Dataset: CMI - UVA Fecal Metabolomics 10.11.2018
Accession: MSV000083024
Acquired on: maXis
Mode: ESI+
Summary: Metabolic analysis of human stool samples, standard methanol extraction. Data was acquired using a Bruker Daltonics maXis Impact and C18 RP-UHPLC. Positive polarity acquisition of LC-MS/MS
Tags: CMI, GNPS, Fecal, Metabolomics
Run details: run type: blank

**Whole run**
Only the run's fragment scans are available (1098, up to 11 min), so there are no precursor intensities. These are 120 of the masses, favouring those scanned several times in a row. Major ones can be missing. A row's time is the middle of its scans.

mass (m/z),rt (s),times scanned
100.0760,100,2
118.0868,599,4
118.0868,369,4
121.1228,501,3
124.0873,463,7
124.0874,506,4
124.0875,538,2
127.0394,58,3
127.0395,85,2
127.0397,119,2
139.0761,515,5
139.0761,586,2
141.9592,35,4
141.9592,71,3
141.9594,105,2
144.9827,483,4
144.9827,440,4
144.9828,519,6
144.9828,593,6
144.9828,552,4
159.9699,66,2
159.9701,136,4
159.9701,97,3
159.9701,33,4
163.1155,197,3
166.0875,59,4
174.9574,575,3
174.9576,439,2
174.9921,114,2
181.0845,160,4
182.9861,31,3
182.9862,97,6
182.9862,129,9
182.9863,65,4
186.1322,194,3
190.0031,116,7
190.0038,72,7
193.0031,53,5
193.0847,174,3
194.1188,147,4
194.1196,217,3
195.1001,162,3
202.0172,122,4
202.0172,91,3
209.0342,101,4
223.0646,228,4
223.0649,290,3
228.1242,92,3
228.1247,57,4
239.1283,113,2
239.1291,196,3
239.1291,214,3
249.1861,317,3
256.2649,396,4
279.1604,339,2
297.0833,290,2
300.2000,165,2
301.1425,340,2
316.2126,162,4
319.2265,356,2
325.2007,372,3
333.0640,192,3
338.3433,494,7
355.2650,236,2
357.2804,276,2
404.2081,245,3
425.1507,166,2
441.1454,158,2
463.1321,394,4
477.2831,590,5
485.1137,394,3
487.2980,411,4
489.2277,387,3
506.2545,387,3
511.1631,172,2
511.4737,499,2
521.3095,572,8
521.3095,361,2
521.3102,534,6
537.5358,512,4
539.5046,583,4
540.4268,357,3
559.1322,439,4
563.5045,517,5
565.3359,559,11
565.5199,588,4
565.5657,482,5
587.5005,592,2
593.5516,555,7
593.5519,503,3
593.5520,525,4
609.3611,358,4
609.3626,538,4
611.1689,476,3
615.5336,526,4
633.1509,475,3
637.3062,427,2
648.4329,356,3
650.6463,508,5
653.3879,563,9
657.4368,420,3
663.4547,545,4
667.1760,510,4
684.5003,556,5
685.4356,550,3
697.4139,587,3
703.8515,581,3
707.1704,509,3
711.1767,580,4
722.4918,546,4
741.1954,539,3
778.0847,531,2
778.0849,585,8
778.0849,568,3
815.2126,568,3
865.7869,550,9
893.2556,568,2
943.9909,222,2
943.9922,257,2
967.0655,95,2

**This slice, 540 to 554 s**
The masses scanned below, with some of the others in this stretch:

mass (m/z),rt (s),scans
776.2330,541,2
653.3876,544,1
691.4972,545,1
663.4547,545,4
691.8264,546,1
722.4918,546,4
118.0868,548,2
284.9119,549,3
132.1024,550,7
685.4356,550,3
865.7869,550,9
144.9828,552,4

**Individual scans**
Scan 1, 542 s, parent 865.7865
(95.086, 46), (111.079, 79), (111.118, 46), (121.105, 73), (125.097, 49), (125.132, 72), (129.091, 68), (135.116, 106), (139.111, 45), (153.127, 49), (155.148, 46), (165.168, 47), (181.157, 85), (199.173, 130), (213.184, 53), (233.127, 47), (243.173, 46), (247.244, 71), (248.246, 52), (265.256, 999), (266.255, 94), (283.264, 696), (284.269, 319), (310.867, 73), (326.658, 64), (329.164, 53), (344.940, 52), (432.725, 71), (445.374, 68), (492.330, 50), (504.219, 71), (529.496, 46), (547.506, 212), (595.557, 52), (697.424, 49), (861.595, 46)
Tentative composition C54H105O7+. A better scan would help confirm this.

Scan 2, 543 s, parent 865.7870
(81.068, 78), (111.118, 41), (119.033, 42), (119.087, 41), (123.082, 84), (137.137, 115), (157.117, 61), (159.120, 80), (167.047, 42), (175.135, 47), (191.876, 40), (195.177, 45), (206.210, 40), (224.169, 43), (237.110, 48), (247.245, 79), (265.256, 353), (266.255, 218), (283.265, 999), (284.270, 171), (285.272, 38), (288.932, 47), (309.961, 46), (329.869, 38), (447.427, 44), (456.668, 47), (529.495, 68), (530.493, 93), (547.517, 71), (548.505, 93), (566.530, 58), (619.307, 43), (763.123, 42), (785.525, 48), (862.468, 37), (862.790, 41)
Tentative composition C54H105O7+.
Assigned peaks: 111.118: C8H15+; 119.087: C9H11+; 283.265: C18H35O2+

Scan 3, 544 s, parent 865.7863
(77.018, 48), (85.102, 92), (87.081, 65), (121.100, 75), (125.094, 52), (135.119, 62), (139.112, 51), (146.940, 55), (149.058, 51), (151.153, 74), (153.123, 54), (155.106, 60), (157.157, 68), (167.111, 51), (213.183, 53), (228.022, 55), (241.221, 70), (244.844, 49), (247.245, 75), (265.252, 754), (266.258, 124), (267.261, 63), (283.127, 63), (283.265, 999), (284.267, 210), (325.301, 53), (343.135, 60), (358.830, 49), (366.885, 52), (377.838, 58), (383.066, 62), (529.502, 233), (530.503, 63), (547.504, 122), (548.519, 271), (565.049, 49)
Tentative composition C54H105O7+.
Assigned peaks: 85.102: C6H13+; 87.081: C5H11O+; 121.100: C9H13+; 139.112: C9H15O+; 155.106: C9H15O2+; 265.252: C18H33O+; 283.265: C18H35O2+

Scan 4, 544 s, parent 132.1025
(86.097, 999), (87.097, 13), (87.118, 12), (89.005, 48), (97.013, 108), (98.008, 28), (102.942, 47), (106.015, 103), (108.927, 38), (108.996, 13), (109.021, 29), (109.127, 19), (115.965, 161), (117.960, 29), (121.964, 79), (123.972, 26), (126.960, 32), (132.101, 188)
[M+H]+ of C6H13NO2; a weak lead is Leucine, CC(C)CC(N)C(=O)O or something close to it. Class: Carboxylic acids and derivatives.
Assigned peaks: 86.097: C5H12N+ (loss of CH2O2); 132.101: precursor

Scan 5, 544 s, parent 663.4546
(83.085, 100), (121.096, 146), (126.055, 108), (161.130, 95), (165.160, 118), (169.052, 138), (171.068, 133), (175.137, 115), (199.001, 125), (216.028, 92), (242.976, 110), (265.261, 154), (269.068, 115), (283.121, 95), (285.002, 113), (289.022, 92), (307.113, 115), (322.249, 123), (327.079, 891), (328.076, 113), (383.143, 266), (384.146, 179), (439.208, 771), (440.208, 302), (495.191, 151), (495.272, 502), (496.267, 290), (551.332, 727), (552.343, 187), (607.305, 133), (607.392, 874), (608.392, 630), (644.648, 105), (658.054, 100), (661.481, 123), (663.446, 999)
Mass differences fit C4H8 to 607.392. Small ions: 83.085 C6H11+.

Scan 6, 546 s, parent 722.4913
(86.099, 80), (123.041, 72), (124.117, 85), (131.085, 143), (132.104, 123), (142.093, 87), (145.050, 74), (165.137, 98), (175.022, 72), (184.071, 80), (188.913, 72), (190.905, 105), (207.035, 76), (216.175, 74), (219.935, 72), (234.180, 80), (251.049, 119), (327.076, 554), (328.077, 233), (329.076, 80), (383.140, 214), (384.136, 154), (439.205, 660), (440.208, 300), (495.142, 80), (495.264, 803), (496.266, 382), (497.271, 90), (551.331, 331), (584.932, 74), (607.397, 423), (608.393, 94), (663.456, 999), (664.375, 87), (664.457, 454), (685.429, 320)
Tentative composition C44H69NO5P+.
Assigned peaks: 131.085: C10H11+; 216.175: C15H22N+; 327.076: C18H16O4P+; 383.140: C22H24O4P+; 384.136: C21H23NO4P+; 439.205: C26H32O4P+; 495.264: C30H40O4P+; 551.331: C34H48O4P+; 663.456: C42H64O4P+ (loss of C2H5NO)

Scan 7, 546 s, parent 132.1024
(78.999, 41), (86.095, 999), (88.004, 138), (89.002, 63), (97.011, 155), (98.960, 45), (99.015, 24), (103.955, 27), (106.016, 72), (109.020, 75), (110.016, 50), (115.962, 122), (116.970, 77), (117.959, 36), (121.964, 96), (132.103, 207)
Ion formula C6H14NO2+; adduct and structure open. A better scan would help confirm this.

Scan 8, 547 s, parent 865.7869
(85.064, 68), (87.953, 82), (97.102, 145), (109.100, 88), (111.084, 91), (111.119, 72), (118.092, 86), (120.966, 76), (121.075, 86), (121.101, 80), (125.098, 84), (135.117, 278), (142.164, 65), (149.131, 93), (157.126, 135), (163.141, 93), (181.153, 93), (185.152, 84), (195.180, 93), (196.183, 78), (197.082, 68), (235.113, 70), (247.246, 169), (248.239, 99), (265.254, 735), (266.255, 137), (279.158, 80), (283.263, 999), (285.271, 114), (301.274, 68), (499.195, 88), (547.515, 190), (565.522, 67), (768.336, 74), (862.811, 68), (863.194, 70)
Tentative composition C54H105O7+.
Assigned peaks: 97.102: C7H13+; 121.101: C9H13+; 135.117: C10H15+; 197.082: C10H13O4+; 265.254: C18H33O+; 279.158: C16H23O4+; 283.263: C18H35O2+; 301.274: C18H37O3+; 565.522: C36H69O4+

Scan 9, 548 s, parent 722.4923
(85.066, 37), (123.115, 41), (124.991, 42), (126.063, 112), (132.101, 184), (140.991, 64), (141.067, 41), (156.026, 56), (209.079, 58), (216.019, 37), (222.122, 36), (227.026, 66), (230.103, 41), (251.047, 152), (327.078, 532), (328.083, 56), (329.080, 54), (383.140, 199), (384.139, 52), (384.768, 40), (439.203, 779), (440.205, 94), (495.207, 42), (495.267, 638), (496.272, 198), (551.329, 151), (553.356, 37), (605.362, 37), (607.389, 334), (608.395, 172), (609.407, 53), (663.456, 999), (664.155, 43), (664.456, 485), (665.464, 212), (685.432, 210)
Tentative composition C44H69NO5P+.
Assigned peaks: 141.067: C4H14O3P+; 251.047: C12H12O4P+; 327.078: C18H16O4P+; 383.140: C22H24O4P+; 439.203: C26H32O4P+; 495.267: C30H40O4P+; 551.329: C34H48O4P+; 607.389: C38H56O4P+; 608.395: C38H57O4P+•; 609.407: C38H58O4P+; 663.456: C42H64O4P+ (loss of C2H5NO)

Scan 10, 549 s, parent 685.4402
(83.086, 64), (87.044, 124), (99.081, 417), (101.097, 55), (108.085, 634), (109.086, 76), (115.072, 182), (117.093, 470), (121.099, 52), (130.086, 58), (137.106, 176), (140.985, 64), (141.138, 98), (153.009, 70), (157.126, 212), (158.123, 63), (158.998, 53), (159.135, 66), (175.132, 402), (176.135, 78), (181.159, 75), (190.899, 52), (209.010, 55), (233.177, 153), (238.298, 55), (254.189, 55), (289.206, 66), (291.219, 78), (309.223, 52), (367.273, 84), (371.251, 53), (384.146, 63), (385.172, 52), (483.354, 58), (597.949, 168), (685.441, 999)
Tentative composition C42H63NaO4P+. Another ion of the same compound would help confirm this.

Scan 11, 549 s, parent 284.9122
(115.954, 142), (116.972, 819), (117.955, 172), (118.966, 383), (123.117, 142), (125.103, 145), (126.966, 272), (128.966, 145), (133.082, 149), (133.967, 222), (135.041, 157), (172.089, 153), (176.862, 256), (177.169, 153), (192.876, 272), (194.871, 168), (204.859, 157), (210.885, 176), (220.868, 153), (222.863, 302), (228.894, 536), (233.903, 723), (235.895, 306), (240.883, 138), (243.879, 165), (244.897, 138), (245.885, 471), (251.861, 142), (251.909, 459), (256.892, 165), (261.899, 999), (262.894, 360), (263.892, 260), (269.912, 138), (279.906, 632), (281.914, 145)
Reads as inorganic or metal-containing ion. A better scan would help confirm this.

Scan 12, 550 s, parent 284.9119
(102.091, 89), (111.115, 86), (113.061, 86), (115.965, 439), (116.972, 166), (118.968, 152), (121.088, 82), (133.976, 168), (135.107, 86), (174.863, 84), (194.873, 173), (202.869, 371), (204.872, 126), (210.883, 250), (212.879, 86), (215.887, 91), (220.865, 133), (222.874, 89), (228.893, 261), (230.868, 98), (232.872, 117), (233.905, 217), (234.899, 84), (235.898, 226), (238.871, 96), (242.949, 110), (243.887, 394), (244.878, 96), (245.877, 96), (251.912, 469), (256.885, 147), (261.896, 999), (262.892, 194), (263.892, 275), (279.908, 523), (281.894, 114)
Reads as inorganic or metal-containing ion. A better scan would help confirm this.

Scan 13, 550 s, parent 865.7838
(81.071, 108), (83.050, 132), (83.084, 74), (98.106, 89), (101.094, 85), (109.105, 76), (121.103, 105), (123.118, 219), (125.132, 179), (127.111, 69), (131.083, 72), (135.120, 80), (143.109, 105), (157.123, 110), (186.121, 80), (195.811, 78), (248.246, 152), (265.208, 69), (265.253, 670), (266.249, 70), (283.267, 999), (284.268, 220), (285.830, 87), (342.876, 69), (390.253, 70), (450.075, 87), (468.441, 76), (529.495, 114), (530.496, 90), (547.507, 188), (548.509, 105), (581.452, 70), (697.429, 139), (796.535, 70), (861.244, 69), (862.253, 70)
Tentative composition C54H105O7+. A better scan would help confirm this. Much of the strong signal is not assigned to this ion.

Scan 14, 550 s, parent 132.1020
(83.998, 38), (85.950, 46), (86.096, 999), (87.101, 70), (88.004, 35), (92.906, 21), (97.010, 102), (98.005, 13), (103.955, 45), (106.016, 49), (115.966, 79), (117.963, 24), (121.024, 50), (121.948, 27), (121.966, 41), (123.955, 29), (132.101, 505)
Ion C6H14NO2+, likely [M+H]+ of C6H13NO2; structure open. A better scan would help confirm this.
Assigned peaks: 86.096: C5H12N+ (loss of CH2O2); 132.101: precursor
Possible structures for C6H13NO2 [M+H]+ (probability): Leucine, CC(C)CC(N)C(=O)O: 0.47; Isoleucine, CCC(C)C(N)C(=O)O: 0.06; not listed: 0.47

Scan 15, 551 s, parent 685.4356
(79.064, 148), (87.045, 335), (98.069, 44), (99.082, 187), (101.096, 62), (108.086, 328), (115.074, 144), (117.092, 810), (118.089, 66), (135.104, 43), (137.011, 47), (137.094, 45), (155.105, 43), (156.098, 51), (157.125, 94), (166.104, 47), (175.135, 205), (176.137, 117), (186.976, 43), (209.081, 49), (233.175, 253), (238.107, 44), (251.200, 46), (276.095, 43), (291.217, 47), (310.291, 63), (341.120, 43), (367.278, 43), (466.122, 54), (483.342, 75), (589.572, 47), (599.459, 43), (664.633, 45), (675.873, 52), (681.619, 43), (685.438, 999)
Ion formula C42H63NaO4P+; adduct and structure open. Another ion of the same compound would help confirm this.

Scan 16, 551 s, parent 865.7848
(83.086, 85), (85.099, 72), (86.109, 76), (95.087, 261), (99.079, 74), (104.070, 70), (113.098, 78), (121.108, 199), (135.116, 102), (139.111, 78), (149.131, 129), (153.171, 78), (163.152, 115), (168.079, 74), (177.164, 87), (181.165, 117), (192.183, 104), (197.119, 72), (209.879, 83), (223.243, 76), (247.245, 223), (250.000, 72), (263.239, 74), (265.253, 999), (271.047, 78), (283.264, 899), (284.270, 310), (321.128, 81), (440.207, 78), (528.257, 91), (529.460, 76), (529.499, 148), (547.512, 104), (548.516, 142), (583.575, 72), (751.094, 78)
Tentative composition C54H105O7+.
Assigned peaks: 83.086: C6H11+; 135.116: C10H15+; 139.111: C9H15O+; 177.164: C13H21+; 197.119: C11H17O3+; 223.243: C16H31+; 263.239: C18H31O+; 265.253: C18H33O+; 283.264: C18H35O2+; 547.512: C36H67O3+

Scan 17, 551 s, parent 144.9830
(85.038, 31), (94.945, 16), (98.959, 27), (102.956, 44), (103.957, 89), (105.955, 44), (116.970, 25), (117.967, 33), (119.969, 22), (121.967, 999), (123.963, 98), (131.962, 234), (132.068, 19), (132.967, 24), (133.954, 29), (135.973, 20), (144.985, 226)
Reads as inorganic or metal-containing ion.

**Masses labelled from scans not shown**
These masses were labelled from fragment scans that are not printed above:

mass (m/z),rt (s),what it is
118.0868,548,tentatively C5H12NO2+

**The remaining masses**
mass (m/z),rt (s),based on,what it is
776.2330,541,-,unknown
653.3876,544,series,"probably an ethoxylated polymer, one of a series 44.026 Da apart in neutral mass"
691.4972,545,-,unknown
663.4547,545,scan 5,unknown
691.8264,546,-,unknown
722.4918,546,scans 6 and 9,tentatively C44H69NO5P+
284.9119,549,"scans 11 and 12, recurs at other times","probably an inorganic or metal-containing ion (perhaps background, or a peak's tail)"
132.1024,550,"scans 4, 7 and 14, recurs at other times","tentatively Leucine or an isomer, C6H13NO2 [M+H]+ (perhaps background, or a peak's tail)"
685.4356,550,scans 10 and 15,tentatively C42H63NaO4P+
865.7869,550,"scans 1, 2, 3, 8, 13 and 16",tentatively C54H105O7+
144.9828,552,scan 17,probably an inorganic or metal-containing ion